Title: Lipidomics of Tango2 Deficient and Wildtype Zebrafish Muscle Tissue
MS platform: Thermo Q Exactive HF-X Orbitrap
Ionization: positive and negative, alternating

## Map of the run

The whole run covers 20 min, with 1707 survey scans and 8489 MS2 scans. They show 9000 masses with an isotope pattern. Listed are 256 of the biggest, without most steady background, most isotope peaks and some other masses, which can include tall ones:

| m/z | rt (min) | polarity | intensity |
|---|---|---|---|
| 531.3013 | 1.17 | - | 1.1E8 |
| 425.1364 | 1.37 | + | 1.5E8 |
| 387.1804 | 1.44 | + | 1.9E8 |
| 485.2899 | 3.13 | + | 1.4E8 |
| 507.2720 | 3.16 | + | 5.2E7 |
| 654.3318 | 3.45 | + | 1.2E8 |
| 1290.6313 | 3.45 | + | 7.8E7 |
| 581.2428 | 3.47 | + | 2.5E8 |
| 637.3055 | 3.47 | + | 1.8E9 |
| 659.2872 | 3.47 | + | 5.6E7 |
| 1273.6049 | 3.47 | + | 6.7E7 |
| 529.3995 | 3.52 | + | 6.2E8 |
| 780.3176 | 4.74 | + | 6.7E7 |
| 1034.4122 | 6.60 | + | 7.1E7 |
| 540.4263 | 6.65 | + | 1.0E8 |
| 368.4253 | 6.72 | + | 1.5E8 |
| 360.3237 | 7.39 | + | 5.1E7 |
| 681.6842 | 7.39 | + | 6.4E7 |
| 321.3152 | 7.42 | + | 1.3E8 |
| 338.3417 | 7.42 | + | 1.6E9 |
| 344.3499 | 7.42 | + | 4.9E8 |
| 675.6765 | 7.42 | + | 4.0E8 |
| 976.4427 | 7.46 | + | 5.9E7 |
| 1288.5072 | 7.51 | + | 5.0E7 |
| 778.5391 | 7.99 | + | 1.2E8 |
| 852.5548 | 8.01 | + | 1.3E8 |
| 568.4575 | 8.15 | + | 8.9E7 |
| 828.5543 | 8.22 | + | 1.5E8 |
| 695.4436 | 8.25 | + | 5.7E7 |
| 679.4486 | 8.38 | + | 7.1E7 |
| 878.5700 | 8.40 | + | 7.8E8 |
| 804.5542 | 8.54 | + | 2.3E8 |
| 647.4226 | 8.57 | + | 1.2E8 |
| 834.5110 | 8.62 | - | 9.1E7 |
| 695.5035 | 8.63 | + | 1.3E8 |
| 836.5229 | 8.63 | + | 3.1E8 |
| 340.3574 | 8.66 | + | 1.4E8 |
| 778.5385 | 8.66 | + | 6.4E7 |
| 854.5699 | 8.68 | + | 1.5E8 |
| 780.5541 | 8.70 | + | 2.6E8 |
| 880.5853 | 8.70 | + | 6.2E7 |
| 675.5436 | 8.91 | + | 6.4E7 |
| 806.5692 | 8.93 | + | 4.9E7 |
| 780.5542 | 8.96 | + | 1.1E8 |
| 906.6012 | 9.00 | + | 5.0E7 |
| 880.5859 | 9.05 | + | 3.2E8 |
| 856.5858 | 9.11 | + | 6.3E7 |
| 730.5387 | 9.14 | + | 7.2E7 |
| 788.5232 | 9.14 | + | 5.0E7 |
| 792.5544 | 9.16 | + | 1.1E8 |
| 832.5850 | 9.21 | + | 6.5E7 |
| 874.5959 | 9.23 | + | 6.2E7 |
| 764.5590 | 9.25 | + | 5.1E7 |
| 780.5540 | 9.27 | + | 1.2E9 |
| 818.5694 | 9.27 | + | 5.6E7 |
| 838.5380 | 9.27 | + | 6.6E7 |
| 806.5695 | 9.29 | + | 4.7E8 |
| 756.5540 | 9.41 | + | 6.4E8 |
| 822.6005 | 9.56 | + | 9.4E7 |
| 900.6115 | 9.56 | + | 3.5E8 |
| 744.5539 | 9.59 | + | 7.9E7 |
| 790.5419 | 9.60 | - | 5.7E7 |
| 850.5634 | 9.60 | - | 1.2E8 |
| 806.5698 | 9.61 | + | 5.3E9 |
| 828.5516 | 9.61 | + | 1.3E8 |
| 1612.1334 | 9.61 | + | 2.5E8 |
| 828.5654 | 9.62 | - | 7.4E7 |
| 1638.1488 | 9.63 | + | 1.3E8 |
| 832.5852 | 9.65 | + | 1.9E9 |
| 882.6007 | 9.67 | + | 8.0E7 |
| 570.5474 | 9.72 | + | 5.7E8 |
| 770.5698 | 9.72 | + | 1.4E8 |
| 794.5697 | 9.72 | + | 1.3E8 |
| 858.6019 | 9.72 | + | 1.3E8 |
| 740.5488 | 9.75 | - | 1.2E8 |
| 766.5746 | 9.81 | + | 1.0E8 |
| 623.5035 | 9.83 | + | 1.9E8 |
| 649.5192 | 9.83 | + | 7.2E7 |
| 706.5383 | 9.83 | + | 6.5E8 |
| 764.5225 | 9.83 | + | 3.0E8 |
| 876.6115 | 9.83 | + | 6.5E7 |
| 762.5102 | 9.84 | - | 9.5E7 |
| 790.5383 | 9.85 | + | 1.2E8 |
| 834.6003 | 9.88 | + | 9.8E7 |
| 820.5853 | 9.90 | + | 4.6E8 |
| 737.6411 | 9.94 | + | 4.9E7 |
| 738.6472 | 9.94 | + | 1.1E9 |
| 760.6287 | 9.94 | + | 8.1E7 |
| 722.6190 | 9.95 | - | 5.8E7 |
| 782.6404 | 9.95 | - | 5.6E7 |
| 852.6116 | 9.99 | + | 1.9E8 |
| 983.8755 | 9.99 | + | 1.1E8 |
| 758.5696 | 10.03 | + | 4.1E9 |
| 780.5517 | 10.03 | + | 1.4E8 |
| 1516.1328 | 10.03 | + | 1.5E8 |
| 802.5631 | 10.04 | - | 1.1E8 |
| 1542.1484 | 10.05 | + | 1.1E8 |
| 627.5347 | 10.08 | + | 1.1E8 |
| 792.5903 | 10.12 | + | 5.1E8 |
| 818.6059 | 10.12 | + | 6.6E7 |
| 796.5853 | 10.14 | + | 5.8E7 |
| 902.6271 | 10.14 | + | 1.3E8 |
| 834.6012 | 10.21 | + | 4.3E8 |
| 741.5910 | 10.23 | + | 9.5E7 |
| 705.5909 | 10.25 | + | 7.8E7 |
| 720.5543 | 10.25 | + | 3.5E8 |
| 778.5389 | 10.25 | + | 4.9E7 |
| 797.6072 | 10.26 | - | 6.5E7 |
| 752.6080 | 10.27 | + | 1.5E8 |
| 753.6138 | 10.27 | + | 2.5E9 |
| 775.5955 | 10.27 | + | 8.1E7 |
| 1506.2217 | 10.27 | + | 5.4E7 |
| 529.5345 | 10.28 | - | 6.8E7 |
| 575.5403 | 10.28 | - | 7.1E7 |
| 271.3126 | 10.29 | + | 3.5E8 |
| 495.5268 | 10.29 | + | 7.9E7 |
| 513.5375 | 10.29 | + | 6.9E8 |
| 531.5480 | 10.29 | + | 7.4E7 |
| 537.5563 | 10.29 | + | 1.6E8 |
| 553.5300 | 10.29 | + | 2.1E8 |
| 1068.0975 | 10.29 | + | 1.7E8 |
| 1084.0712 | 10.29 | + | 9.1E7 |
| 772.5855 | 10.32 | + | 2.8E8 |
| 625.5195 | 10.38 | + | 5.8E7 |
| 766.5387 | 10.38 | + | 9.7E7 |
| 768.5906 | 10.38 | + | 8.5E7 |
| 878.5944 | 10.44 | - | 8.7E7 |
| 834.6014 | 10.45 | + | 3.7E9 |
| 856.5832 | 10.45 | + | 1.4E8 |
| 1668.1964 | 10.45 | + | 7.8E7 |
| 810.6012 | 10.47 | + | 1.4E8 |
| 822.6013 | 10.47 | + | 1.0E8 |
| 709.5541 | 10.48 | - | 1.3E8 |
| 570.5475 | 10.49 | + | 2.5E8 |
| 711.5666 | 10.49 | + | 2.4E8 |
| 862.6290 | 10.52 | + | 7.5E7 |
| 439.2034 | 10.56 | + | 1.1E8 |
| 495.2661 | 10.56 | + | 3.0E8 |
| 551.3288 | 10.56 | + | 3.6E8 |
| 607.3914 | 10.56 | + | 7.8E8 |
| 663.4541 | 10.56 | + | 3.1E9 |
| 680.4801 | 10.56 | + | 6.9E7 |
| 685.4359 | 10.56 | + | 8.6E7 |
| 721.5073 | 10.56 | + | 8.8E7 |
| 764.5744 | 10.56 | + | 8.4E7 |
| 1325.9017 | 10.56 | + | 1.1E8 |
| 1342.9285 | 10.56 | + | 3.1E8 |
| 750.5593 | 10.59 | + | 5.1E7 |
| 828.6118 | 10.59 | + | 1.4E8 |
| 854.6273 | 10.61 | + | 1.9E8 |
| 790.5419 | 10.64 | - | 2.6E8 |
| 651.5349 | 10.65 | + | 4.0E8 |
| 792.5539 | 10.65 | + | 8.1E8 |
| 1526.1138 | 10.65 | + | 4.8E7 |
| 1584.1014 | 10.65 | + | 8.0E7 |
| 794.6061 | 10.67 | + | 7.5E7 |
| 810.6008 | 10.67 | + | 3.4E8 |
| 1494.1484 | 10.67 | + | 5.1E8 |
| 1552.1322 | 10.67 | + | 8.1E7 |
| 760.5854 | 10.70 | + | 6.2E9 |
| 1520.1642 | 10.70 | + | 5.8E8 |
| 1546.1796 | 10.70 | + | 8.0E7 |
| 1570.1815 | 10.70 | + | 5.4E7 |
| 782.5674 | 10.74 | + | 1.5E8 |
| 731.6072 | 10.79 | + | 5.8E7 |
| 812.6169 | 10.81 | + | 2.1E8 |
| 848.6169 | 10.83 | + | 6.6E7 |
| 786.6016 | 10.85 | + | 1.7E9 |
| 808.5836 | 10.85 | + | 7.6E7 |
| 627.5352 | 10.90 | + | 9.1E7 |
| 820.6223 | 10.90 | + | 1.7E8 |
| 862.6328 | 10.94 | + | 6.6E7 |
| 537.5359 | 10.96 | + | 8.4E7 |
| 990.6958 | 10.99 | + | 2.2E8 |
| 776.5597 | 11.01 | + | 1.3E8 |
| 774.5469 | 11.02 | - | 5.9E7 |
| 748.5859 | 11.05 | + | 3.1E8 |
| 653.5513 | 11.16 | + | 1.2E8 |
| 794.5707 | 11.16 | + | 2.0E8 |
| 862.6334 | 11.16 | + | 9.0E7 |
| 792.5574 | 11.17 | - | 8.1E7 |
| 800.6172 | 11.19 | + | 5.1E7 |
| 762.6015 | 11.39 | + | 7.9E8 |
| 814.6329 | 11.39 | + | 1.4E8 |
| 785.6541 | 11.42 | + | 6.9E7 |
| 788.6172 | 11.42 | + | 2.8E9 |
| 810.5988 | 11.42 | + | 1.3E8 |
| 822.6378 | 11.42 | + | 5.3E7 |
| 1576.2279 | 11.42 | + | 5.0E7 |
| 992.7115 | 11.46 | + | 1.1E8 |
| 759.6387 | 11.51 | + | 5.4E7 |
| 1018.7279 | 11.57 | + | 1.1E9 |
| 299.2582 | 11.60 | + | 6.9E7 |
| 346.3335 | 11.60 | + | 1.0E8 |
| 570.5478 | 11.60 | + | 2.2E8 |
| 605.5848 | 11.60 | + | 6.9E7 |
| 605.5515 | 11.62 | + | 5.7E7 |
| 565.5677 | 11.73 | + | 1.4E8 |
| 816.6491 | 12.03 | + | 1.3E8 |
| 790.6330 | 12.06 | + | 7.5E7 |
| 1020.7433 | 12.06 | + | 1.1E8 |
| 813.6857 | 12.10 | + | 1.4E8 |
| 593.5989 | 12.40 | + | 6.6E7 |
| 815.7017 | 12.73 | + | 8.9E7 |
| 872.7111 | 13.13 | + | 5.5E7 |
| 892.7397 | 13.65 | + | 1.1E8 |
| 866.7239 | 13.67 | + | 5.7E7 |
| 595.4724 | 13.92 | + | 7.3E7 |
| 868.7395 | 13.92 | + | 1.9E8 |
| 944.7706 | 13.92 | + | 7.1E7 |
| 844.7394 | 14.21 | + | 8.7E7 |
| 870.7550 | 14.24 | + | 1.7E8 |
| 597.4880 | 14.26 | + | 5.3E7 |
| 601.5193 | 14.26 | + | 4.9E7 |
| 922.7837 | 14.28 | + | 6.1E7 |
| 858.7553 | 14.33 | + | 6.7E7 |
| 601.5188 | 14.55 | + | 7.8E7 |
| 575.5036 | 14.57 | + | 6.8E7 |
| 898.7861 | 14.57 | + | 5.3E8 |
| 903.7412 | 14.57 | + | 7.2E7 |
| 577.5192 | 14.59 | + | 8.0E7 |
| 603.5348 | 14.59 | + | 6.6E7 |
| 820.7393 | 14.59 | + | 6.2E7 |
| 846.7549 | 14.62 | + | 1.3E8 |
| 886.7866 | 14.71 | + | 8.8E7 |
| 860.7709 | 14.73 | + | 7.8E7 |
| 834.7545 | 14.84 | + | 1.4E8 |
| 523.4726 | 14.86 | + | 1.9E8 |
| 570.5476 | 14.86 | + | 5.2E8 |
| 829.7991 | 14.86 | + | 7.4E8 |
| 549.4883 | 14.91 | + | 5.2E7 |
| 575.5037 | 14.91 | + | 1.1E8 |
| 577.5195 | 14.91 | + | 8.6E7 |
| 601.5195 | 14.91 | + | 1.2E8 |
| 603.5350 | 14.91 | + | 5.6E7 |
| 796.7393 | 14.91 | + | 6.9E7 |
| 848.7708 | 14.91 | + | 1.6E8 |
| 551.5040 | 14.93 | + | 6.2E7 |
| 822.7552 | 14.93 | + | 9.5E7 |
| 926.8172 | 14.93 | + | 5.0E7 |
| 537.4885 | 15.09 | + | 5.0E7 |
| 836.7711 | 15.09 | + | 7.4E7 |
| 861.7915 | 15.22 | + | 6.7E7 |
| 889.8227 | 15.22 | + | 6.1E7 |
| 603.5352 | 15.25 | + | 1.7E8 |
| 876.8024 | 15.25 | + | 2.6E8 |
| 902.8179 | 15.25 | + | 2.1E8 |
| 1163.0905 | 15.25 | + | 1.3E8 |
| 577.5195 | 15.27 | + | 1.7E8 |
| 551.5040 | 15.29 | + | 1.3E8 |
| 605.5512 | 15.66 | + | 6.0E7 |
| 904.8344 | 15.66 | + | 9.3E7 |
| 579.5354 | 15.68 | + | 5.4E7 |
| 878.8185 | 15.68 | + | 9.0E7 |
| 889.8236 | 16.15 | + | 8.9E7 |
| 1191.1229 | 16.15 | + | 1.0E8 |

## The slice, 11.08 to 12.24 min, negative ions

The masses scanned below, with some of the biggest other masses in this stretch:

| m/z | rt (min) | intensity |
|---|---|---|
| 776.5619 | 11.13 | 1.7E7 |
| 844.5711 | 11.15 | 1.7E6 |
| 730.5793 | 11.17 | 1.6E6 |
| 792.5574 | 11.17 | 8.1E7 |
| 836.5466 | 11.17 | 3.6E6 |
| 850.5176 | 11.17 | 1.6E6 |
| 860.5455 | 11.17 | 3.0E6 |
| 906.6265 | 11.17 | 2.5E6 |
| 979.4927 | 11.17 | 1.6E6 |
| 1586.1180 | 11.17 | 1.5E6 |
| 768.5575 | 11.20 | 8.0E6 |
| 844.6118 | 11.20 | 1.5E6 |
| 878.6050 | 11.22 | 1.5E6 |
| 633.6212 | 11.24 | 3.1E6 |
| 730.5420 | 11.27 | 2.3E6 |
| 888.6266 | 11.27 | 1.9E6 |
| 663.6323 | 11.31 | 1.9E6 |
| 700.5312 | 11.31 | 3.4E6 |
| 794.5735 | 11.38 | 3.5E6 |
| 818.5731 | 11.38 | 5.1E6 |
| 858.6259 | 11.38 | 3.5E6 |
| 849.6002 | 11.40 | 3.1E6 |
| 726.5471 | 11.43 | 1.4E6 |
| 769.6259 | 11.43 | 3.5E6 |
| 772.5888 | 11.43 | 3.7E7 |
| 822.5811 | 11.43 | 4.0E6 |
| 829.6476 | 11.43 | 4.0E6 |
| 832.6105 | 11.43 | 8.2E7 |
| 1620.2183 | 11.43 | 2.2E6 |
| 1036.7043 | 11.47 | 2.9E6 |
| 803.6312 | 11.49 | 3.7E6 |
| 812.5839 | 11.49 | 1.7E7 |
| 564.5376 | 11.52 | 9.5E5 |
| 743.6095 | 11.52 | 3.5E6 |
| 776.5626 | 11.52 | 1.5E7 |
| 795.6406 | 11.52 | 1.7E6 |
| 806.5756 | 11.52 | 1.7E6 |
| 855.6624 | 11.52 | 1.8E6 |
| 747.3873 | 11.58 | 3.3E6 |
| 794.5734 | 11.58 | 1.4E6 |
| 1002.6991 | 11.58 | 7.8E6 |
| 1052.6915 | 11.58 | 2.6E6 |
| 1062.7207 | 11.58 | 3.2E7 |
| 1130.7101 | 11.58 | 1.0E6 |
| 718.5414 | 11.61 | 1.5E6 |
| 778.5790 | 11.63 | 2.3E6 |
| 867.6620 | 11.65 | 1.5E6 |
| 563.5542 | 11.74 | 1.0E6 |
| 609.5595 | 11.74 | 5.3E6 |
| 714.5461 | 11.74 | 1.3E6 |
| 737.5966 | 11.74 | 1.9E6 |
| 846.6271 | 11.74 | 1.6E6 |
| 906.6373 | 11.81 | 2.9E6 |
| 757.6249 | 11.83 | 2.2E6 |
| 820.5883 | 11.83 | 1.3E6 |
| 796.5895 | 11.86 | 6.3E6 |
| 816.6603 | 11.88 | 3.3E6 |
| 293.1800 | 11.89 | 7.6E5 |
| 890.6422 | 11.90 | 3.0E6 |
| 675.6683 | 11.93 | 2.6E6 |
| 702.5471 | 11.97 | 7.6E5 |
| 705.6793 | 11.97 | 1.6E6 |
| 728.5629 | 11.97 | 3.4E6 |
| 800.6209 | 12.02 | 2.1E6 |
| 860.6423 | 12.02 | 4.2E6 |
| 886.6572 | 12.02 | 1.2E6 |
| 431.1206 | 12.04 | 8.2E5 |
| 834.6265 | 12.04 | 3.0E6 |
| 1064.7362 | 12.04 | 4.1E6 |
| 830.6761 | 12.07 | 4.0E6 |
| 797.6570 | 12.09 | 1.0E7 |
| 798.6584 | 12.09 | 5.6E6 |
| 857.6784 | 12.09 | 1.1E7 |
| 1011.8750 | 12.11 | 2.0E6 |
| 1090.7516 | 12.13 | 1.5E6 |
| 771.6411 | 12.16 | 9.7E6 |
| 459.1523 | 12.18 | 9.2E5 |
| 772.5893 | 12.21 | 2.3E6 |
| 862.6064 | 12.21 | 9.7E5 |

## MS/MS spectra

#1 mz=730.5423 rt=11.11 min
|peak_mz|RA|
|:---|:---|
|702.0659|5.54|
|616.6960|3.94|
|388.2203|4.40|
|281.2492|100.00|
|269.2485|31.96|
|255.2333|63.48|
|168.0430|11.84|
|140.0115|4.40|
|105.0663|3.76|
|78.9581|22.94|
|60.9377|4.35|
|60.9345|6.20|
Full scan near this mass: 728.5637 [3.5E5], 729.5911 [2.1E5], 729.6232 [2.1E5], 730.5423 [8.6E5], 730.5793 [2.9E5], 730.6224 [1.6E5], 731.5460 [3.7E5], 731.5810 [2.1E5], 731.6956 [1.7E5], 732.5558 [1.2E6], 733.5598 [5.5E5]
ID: Lipid: PE 17:0_18:1 (C40H78NO8P, [M-H]-).
Annotated peaks:
  m/z 281.2492 C18H33O2-
  m/z 255.2333 C16H31O2-
  m/z 168.0430 C4H11NO4P-
  m/z 140.0115 C2H7NO4P-

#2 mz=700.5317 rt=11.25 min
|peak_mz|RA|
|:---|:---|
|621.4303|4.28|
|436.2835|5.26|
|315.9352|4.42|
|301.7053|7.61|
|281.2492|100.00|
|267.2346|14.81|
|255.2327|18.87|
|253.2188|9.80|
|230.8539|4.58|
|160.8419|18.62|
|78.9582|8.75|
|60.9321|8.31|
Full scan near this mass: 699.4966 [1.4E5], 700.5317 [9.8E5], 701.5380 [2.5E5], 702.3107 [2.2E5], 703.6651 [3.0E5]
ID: Ion C39H75NO7P-, likely [M-H]- of C39H76NO7P; structure open. Confidence 0.92. Likely class: Glycerophospholipids. A better scan would help confirm this.
Annotated peaks:
  m/z 436.2835 C21H43NO6P-
  m/z 281.2492 C18H33O2-
  m/z 267.2346 C17H31O2-
  m/z 253.2188 C16H29O2-

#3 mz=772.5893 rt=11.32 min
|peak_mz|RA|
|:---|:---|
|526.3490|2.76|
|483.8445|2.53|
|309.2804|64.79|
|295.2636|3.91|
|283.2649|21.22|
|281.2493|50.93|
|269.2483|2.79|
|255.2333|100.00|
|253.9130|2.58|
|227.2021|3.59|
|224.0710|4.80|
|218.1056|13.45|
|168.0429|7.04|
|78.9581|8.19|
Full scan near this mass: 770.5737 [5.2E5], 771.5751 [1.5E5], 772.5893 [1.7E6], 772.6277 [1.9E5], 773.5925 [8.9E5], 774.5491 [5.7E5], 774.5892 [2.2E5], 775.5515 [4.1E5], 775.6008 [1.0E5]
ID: Ion C43H83NO8P-, likely [M-H]- of C43H84NO8P; structure open. Confidence 0.95. Likely class: Glycerophospholipids.
Annotated peaks:
  m/z 309.2804 C20H37O2-
  m/z 283.2649 C18H35O2-
  m/z 281.2493 C18H33O2-
  m/z 255.2333 C16H31O2-
  m/z 224.0710 C7H15NO5P-
  m/z 168.0429 C4H11NO4P-

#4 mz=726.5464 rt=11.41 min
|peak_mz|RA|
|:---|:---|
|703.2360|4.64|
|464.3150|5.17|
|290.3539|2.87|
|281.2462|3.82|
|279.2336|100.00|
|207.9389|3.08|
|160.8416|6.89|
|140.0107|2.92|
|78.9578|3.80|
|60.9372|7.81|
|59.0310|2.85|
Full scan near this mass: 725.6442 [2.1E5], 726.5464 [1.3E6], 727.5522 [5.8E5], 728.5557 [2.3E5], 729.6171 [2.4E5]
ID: Lipid PE O-36:3 (C41H78NO7P, [M-H]-); chains and positions are not fixed. A better scan would help confirm this. Confidence 0.91.
Annotated peaks:
  m/z 464.3150 C23H47NO6P-
  m/z 279.2336 C18H31O2-

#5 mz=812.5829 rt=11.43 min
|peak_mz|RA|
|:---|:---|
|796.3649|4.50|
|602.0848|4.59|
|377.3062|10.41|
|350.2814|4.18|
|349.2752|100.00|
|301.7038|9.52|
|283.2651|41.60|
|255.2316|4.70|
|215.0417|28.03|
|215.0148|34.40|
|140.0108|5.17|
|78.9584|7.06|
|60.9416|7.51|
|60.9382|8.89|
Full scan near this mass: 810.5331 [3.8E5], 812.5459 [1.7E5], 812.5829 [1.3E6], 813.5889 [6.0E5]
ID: Ion C45H83NO9P-, likely [M-H]- of C45H84NO9P; structure open. Confidence 0.70.
Candidates for C45H84NO9P [M-H]-, with the chance of each:
  CCCCCCCCCCCCCCCCCC(=O)OCC(COP(=O)(O)OCCN)OC(=O)CCCCCCCCCCc1oc(CCCCC)c(C)c1C (in silico) 0.16
  none of these 0.84
Annotated peaks:
  m/z 349.2752 C22H37O3-
  m/z 283.2651 C18H35O2-

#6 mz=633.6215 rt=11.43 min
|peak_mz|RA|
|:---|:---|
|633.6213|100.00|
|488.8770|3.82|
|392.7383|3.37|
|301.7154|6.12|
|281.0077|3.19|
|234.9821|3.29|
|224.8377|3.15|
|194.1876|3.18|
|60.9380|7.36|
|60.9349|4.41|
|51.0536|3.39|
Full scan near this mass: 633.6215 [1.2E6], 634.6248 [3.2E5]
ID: Likely inorganic or metal-containing ion. Confidence 0.65.

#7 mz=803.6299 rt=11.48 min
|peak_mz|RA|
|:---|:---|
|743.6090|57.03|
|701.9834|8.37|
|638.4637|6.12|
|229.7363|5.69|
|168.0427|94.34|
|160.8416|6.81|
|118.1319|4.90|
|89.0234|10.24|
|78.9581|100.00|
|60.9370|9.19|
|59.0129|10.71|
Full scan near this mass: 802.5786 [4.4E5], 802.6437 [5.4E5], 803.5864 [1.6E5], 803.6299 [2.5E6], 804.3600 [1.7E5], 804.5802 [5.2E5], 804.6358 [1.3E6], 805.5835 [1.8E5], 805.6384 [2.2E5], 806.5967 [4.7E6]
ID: Fragments are those of a sphingomyelin. Mass fits SM 38:1;O2, C43H87N2O6P, as [M+HCOO]-. Only the total of carbons and double bonds is known.
Annotated peaks:
  m/z 743.6090 C42H84N2O6P- (C2H4O2 lost)
  m/z 168.0427 C8H8O4-•

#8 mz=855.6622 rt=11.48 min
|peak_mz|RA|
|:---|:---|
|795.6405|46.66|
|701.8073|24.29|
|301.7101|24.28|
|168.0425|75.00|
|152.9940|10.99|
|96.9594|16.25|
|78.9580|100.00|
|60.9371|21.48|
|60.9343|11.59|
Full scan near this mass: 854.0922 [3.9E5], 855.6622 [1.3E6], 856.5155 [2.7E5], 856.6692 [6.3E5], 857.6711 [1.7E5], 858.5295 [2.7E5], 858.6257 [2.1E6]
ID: [M+HCOO]- of SM 42:3;O2, C47H91N2O6P (rule-based lipid annotation).
Annotated peaks:
  m/z 795.6405 C46H88N2O6P- (C2H4O2 lost)

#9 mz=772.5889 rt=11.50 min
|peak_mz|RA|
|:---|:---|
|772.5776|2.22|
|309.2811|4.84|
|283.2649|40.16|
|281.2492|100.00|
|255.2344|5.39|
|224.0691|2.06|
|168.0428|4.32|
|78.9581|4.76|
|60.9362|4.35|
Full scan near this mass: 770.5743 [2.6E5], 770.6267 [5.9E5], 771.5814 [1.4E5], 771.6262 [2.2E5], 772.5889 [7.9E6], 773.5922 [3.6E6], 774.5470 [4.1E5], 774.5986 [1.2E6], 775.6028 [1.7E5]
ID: Ion C43H83NO8P-, likely [M-H]- of C43H84NO8P; structure open. Confidence 0.99. Likely class: Glycerophospholipids.
Candidates for C43H84NO8P [M-H]-, with the chance of each:
  PE-NMe2(18:1(11Z)/18:0), CCCCCCC=CCCCCCCCCCC(=O)OCC(COP(=O)(O)OCCN(C)C)OC(=O)CCCCCCCCCCCCCCCCC 0.07
  CCCCCCCCC=CCCCCCCCC(=O)OC(COC(=O)CCCCCCCCCCCCCCCCC)COP(=O)([O-])OC[N+](C)(C)C 0.04
  none of these 0.89
Annotated peaks:
  m/z 309.2811 C20H37O2-
  m/z 283.2649 C18H35O2-
  m/z 281.2492 C18H33O2-
  m/z 255.2344 C16H31O2-

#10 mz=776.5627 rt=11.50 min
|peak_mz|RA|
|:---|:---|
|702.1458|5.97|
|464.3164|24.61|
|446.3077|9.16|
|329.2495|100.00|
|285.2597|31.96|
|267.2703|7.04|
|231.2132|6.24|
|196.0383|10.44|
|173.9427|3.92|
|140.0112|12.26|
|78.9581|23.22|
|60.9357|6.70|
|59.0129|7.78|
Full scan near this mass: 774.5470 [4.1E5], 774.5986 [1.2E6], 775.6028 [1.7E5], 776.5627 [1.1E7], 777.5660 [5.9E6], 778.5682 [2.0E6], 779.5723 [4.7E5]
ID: Ion C45H79NO7P-, likely [M-H]- of C45H80NO7P; structure open. Confidence 1.00. Likely class: Glycerophospholipids.
Annotated peaks:
  m/z 464.3164 C23H47NO6P-
  m/z 446.3077 C23H45NO5P-
  m/z 329.2495 C22H33O2-
  m/z 285.2597 C21H33-
  m/z 267.2703 C18H35O-
  m/z 231.2132 C17H27-
  m/z 196.0383 C5H11NO5P-
  m/z 140.0112 C6H4O4-•

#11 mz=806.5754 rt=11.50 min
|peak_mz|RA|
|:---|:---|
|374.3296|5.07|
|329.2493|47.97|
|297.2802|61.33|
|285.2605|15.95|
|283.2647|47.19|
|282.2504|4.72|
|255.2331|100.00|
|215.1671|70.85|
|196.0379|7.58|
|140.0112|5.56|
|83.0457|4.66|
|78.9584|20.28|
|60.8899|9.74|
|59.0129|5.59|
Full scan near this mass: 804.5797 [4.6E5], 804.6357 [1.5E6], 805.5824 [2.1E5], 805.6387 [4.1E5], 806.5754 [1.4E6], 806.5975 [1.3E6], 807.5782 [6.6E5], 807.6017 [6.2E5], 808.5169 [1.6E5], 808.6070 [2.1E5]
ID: Fragments are those of a phosphatidylethanolamine. Mass fits PE 19:0_22:5, C46H82NO8P, as [M-H]-. Double-bond positions are not determined.
Annotated peaks:
  m/z 374.3296 C21H44NO4-
  m/z 329.2493 C22H33O2-
  m/z 297.2802 C19H37O2-
  m/z 285.2605 C21H33-
  m/z 283.2647 C18H35O2-
  m/z 255.2331 C16H31O2-
  m/z 215.1671 C12H23O3-
  m/z 196.0379 C5H11NO5P-

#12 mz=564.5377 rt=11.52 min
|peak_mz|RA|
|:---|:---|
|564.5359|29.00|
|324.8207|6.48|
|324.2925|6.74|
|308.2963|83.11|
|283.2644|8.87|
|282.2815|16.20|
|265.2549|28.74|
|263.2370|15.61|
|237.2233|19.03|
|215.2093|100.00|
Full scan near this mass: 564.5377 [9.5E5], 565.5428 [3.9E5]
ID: The ion is C36H70NO3-. Confidence 0.97. Likely class: Sphingolipids.
Annotated peaks:
  m/z 564.5359 C36H70NO3- precursor
  m/z 324.2925 C20H38NO2-
  m/z 308.2963 C20H38NO-
  m/z 283.2644 C18H35O2-
  m/z 282.2815 C18H36NO-
  m/z 265.2549 C18H33O-
  m/z 237.2233 C16H29O-

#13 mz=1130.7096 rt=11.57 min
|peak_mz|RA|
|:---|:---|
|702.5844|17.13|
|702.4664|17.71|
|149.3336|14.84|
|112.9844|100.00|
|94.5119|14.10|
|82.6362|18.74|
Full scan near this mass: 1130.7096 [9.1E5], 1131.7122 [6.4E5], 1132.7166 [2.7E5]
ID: Tentative composition C64H102NNaO12P-. Another ion of the same compound would help confirm this.

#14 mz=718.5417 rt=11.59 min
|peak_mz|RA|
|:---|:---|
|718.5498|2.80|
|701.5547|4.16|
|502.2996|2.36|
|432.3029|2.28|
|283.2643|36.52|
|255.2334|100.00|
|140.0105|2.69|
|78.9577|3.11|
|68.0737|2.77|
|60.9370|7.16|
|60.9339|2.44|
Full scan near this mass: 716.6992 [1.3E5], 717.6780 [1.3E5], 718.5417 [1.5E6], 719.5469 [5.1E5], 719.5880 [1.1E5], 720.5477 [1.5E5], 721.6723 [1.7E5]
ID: Lipid PE 34:0 (C39H78NO8P, [M-H]-); chains and positions are not fixed. Confidence 0.99.
Annotated peaks:
  m/z 718.5498 C39H77NO8P- precursor
  m/z 255.2334 C16H31O2-

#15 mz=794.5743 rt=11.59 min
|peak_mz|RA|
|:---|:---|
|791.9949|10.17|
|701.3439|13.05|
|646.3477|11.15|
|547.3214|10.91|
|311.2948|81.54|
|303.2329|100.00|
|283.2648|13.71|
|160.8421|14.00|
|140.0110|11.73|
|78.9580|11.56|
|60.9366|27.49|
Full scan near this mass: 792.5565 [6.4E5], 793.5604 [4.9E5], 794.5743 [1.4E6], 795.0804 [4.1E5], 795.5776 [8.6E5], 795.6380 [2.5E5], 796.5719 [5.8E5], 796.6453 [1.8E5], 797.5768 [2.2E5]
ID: The fragments point to phosphatidylethanolamine: PE 20:0_20:4, C45H82NO8P, [M-H]-. Chain lengths come from the fragments; sn-positions and double-bond positions are open.
Annotated peaks:
  m/z 283.2648 C18H35O2-

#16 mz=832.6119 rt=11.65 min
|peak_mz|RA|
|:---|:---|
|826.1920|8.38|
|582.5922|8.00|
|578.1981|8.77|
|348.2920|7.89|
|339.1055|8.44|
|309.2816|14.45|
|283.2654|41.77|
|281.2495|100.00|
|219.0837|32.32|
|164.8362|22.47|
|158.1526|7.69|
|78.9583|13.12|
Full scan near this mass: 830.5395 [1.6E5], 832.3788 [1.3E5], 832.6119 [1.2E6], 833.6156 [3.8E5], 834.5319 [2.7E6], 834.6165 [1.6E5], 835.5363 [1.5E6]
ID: The ion is C45H87NO10P-. Confidence 0.95. Likely class: Glycerophospholipids. A better scan would help confirm this.
Annotated peaks:
  m/z 348.2920 C22H38NO2-
  m/z 309.2816 C20H37O2-
  m/z 283.2654 C18H35O2-
  m/z 281.2495 C18H33O2-

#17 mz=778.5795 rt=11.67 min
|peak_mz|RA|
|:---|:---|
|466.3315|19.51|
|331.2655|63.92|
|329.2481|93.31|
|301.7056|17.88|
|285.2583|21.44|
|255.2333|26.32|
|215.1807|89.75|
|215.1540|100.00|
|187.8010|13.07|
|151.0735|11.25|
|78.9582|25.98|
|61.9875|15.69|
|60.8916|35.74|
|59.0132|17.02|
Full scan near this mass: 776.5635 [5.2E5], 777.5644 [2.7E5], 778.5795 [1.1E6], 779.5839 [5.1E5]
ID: The ion is C45H81NO7P-. Confidence 0.94. Likely class: Glycerophospholipids. A better scan would help confirm this.
Annotated peaks:
  m/z 466.3315 C23H49NO6P-
  m/z 331.2655 C22H35O2-
  m/z 255.2333 C16H31O2-
  m/z 215.1807 C16H23-
  m/z 59.0132 C2H3O2-

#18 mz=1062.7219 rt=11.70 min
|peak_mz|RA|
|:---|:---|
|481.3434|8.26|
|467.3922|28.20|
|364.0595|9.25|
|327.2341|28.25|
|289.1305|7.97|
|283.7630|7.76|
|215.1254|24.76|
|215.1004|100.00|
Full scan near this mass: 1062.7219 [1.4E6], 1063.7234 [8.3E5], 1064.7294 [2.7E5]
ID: Probably PC 54:12, C62H100NO8P, as [M+HCOO]-. A better scan would help confirm this. Confidence 0.86.
Annotated peaks:
  m/z 467.3922 C32H51O2-
  m/z 364.0595 C16H15NO7P-
  m/z 327.2341 C22H31O2-
  m/z 289.1305 C13H21O7-

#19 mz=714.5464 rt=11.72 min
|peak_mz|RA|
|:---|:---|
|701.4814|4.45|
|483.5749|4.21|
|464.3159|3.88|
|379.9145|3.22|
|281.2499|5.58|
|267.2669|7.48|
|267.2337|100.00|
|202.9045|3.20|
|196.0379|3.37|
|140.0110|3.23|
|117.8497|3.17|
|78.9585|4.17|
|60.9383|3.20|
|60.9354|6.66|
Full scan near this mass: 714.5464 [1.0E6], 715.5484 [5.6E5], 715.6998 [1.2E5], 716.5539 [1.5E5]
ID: Ion C40H77NO7P-, likely [M-H]- of C40H78NO7P; structure open. Confidence 0.86. Likely class: Glycerophospholipids. A better scan would help confirm this.
Annotated peaks:
  m/z 281.2499 C18H33O2-
  m/z 267.2337 C17H31O2-
  m/z 78.9585 O3P-

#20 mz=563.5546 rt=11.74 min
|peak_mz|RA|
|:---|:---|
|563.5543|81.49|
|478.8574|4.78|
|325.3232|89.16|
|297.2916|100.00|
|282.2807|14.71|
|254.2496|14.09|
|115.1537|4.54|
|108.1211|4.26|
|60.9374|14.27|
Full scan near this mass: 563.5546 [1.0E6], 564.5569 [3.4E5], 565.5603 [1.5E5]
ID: Ion C36H71N2O2-, likely [M-H]- of C36H72N2O2; structure open. Confidence 0.97.
Candidates for C36H72N2O2 [M-H]-, with the chance of each:
  N-[2-(hexadecanoylamino)ethyl]octadecanamide, CCCCCCCCCCCCCCCCCC(=O)NCCNC(=O)CCCCCCCCCCCCCCC 0.46
  none of these 0.54
Annotated peaks:
  m/z 563.5543 C36H71N2O2- precursor
  m/z 325.3232 C20H41N2O-
  m/z 297.2916 C18H37N2O-
  m/z 282.2807 C18H36NO-
  m/z 254.2496 C16H32NO-

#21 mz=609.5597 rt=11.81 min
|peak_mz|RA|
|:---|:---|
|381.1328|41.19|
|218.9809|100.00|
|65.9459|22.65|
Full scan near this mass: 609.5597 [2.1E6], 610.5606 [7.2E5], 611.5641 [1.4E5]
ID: Elutes with scan 20, and together they fit one molecule, C36H72N2O2, as [M-H]- there and [M+HCOO]- here. That would make the ion C37H73N2O4-.

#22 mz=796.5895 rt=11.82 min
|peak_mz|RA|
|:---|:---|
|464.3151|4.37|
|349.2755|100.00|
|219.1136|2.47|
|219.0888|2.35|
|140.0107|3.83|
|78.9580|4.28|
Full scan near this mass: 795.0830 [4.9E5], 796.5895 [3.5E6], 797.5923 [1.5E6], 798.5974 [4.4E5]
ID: Ion C45H83NO8P-, likely [M-H]- of C45H84NO8P; structure open. Confidence 0.92. Likely class: Glycerophospholipids.
Candidates for C45H84NO8P [M-H]-, with the chance of each:
  CCCCCCCCCCCCCCCCC=COC(COC(=O)CCCCCCCCCCc1oc(CCCCC)c(C)c1C)COP(=O)(O)OCCN (in silico) 0.09
  CCCCCCCCCCCCCCCCC=COCC(COP(=O)(O)OCCN)OC(=O)CCCCCCCCCCc1oc(CCCCC)c(C)c1C (in silico) 0.04
  none of these 0.87
Annotated peaks:
  m/z 464.3151 C23H47NO6P-
  m/z 349.2755 C22H37O3-

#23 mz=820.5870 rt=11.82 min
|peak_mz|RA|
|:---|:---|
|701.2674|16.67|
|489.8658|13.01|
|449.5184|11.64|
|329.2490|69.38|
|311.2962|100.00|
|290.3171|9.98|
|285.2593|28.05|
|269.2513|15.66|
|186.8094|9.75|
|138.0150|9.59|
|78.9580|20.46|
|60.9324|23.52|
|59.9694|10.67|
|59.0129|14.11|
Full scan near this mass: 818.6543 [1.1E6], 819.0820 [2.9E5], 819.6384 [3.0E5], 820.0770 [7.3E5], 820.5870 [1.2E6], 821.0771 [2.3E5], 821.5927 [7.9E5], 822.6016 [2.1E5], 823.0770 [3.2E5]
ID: Lipid PE 42:5 (C47H84NO8P, [M-H]-); chains and positions are not fixed. Confidence 1.00.
Annotated peaks:
  m/z 329.2490 C22H33O2-
  m/z 311.2962 C20H39O2-
  m/z 285.2593 C21H33-

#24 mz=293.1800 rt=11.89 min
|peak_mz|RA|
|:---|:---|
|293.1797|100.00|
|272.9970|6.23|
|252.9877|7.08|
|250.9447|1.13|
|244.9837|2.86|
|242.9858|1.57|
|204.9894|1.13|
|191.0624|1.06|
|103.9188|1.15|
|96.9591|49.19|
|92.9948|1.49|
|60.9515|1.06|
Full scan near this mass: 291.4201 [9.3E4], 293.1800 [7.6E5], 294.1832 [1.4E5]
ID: Ion C14H29O4S-, likely [M-H]- of C14H30O4S; structure open.

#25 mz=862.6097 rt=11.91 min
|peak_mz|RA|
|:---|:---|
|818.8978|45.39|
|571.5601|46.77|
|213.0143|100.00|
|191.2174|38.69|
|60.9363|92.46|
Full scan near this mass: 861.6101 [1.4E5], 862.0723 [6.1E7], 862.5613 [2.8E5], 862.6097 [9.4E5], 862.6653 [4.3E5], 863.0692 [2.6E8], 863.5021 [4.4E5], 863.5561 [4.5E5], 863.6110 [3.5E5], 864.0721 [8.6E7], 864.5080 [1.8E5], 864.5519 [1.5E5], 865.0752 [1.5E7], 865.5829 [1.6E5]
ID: Tentative composition C47H90ClNO8P-. Another ion of the same compound would help confirm this. The spectrum may be mixed.

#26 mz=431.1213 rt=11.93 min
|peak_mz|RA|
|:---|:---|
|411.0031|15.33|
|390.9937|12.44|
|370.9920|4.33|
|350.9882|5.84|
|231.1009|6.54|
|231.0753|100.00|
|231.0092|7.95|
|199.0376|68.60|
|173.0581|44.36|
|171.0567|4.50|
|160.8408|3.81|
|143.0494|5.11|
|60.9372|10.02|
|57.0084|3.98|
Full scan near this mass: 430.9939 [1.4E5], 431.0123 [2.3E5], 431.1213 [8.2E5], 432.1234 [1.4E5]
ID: Tentative formulas, best first: C19H19N4O8- 0.59. Top candidate: [M-H]- of C19H20N4O8. If C19H19N4O8-: assigned product ions: 231.0753 C7H11N4O5-, 199.0376 C7H7N2O5-, 173.0581 C6H9N2O4-, 171.0567 C10H7N2O-. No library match.

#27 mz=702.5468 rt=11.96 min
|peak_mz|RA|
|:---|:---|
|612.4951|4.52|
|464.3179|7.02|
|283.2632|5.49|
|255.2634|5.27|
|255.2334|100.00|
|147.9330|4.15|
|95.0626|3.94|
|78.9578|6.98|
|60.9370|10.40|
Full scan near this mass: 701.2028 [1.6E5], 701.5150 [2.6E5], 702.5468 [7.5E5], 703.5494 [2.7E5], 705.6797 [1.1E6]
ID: Ion C39H77NO7P-, likely [M-H]- of C39H78NO7P; structure open. Confidence 0.96. Likely class: Glycerophospholipids.
Annotated peaks:
  m/z 464.3179 C23H47NO6P-
  m/z 255.2334 C16H31O2-

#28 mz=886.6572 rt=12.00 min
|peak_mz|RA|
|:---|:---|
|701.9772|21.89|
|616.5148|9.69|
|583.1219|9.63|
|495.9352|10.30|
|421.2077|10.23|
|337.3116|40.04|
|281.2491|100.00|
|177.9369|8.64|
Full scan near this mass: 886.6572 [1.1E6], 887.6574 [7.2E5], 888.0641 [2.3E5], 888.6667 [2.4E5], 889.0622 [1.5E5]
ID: Tentatively the lipid PC 40:2 (C48H92NO8P, [M+HCOO]-). Confidence 0.61.
Annotated peaks:
  m/z 337.3116 C22H41O2-
  m/z 281.2491 C18H33O2-

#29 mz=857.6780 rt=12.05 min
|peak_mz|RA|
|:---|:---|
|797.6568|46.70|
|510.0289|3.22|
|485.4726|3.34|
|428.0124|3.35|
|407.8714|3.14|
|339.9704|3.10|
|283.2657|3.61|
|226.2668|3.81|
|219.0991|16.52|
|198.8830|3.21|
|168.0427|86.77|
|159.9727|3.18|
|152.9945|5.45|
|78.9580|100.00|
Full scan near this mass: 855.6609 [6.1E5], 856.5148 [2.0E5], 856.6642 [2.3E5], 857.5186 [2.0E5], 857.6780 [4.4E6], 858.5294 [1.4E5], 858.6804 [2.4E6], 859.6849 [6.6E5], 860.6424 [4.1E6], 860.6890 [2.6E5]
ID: Fragments are those of a sphingomyelin. Mass fits SM 42:2;O2, C47H93N2O6P, as [M+HCOO]-. Sum composition; the individual chains are not resolved.
Annotated peaks:
  m/z 797.6568 C46H90N2O6P- (C2H4O2 lost)
  m/z 219.0991 C8H15N2O5-
  m/z 168.0427 C8H8O4-•

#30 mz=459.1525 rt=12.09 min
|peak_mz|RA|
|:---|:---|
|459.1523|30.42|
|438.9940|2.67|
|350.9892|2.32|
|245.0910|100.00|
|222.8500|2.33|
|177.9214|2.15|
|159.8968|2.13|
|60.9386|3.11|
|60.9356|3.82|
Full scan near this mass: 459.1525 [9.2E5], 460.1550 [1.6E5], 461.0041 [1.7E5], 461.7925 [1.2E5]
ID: Tentative formulas, best first: C21H23N4O8- 0.13. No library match.

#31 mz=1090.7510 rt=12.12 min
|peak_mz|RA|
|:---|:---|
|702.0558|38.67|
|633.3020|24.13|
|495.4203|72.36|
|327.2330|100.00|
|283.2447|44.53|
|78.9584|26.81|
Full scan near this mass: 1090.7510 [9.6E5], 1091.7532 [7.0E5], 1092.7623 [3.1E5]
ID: Lipid PC 56:12 (C64H104NO8P, [M+HCOO]-); chains and positions are not fixed. Confidence 0.92.
Annotated peaks:
  m/z 633.3020 C37H46O7P-
  m/z 495.4203 C27H60O5P-
  m/z 327.2330 C15H36O5P-
  m/z 283.2447 C21H31-

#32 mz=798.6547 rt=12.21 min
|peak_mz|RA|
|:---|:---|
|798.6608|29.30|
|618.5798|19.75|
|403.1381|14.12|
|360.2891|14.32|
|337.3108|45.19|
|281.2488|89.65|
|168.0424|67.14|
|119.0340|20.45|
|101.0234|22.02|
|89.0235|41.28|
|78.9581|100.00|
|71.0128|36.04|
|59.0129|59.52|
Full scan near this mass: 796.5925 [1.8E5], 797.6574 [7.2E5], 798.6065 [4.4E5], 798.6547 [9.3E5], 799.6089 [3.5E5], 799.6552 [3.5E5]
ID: Tentative composition C46H90N2O6P-. The selected precursor is its M+1 isotope peak.

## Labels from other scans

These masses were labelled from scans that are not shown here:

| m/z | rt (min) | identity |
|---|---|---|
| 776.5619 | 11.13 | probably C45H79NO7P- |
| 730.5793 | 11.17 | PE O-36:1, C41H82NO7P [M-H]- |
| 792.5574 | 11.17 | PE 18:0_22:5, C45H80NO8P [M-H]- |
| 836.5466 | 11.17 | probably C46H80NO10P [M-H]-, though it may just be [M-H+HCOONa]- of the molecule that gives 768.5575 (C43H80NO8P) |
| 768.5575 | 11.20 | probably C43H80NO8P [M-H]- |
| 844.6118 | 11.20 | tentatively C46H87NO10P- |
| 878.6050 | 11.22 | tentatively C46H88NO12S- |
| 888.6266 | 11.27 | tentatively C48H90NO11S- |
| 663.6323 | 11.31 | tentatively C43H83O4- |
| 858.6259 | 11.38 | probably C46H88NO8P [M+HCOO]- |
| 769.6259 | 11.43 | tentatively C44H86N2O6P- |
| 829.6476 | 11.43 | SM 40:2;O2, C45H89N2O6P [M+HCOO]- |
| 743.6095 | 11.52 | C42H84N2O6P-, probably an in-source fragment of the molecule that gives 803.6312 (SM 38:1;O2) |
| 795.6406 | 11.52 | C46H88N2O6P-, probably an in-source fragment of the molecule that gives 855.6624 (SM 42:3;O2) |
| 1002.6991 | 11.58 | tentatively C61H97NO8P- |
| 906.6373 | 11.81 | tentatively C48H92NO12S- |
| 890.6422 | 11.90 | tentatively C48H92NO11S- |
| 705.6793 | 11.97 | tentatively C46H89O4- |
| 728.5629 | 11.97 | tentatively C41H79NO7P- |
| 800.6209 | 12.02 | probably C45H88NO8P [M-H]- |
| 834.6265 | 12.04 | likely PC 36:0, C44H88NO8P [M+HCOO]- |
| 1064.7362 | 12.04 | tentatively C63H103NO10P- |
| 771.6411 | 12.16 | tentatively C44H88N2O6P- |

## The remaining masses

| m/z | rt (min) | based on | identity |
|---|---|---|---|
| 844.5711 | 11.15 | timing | probably [M+CF3COO]- of the molecule that gives 730.5793 (PE O-36:1) |
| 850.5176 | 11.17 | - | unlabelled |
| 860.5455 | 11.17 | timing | probably [M-H+HCOONa]- of the molecule that gives 792.5574 (PE 18:0_22:5) |
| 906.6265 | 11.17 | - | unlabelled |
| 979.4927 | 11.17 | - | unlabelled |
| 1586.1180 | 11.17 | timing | probably [2M-H]- of the molecule that gives 792.5574 (PE 18:0_22:5) |
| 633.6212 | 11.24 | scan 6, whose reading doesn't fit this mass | unlabelled |
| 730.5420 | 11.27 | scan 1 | PE 17:0_18:1, C40H78NO8P [M-H]- |
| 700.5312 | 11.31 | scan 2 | probably C39H76NO7P [M-H]- |
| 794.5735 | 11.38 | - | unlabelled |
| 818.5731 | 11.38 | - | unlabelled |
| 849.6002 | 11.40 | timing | probably [M+NO3]- of the molecule that gives 832.6105 (C44H86NO8P) |
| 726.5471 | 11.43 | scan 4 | likely PE O-36:3, C41H78NO7P [M-H]- |
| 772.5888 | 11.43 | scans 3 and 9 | probably C43H84NO8P [M-H]- |
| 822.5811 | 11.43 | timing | probably [M+Cl]- of the molecule that gives 832.6105 (C44H86NO8P) |
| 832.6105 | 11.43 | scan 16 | probably C45H87NO10P-, which with 822.5811 and 849.6002 fits [M+HCOO]- of C44H86NO8P |
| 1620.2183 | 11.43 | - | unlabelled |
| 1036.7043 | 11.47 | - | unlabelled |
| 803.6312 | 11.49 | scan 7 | SM 38:1;O2, C43H87N2O6P [M+HCOO]- |
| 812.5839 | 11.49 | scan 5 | probably C45H84NO9P [M-H]- |
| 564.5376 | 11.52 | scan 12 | C36H70NO3- |
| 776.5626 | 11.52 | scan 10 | probably C45H80NO7P [M-H]- |
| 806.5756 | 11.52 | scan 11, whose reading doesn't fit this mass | unlabelled |
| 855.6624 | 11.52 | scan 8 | SM 42:3;O2, C47H91N2O6P [M+HCOO]- |
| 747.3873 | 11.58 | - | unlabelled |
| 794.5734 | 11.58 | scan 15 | PE 20:0_20:4, C45H82NO8P [M-H]- |
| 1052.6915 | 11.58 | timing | probably [M+Cl]- of the molecule that gives 1062.7207 (likely PC 54:12) |
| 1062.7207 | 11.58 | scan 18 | likely PC 54:12, C62H100NO8P [M+HCOO]- |
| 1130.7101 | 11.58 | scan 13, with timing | probably [M+HCOO+HCOONa]- of the molecule that gives 1062.7207 (likely PC 54:12) |
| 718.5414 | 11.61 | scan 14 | PE 34:0, C39H78NO8P [M-H]- |
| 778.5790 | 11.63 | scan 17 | probably C45H81NO7P- |
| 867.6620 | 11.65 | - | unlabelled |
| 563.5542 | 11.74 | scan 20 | probably C36H72N2O2 [M-H]- |
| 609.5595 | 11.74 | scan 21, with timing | probably [M+HCOO]- of the molecule that gives 563.5542 (C36H72N2O2) |
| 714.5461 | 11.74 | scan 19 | probably C40H78NO7P [M-H]- |
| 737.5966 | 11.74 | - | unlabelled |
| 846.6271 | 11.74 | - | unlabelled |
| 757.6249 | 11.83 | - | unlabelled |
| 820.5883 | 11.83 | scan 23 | PE 42:5, C47H84NO8P [M-H]- |
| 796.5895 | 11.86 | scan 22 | probably C45H84NO8P [M-H]- |
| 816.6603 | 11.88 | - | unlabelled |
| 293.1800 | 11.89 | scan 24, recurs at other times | probably C14H30O4S [M-H]- (perhaps background, or a peak's tail) |
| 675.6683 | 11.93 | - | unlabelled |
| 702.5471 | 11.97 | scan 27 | probably C39H78NO7P [M-H]- |
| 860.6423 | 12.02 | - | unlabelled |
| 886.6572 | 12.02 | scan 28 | tentatively PC 40:2, C48H92NO8P [M+HCOO]- |
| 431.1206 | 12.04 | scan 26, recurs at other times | unlabelled (perhaps background, or a peak's tail) |
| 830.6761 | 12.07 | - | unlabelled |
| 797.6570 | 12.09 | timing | probably an in-source fragment of the molecule that gives 857.6784 (SM 42:2;O2) |
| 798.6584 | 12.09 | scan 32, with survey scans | probably an isotope peak of 797.6570 |
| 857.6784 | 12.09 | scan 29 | SM 42:2;O2, C47H93N2O6P [M+HCOO]- |
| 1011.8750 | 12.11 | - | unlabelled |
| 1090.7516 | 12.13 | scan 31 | PC 56:12, C64H104NO8P [M+HCOO]- |
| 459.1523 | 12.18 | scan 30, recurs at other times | unlabelled (perhaps background, or a peak's tail) |
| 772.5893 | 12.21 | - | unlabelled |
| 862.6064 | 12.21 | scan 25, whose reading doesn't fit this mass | unlabelled |

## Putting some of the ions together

- At 11.17 min, 3 masses probably come from one molecule, PE 18:0_22:5 (C45H80NO8P): 792.5574 [M-H]-, 860.5455 [M-H+HCOONa]- and 1586.1180 [2M-H]-.
- At 11.17 min, 2 masses probably come from one molecule, PE O-36:1 (C41H82NO7P): 730.5793 [M-H]- and 844.5711 [M+CF3COO]-.
- At 11.43 min, 3 masses probably come from one molecule, C44H86NO8P: 832.6105 [M+HCOO]-, 822.5811 [M+Cl]- and 849.6002 [M+NO3]-.
- At 11.49 min, 2 masses probably come from one molecule, SM 38:1;O2 (C43H87N2O6P): 803.6312 [M+HCOO]- and 743.6095 fragment.
- At 11.52 min, 2 masses probably come from one molecule, SM 42:3;O2 (C47H91N2O6P): 855.6624 [M+HCOO]- and 795.6406 fragment.
- At 11.58 min, 3 masses probably come from one molecule, likely PC 54:12 (C62H100NO8P): 1062.7207 [M+HCOO]-, 1052.6915 [M+Cl]- and 1130.7101 [M+HCOO+HCOONa]-.
- At 11.74 min, 2 masses probably come from one molecule, C36H72N2O2: 563.5542 [M-H]- and 609.5595 [M+HCOO]-.
- At 12.09 min, 2 masses probably come from one molecule, SM 42:2;O2 (C47H93N2O6P): 857.6784 [M+HCOO]- and 797.6570 fragment.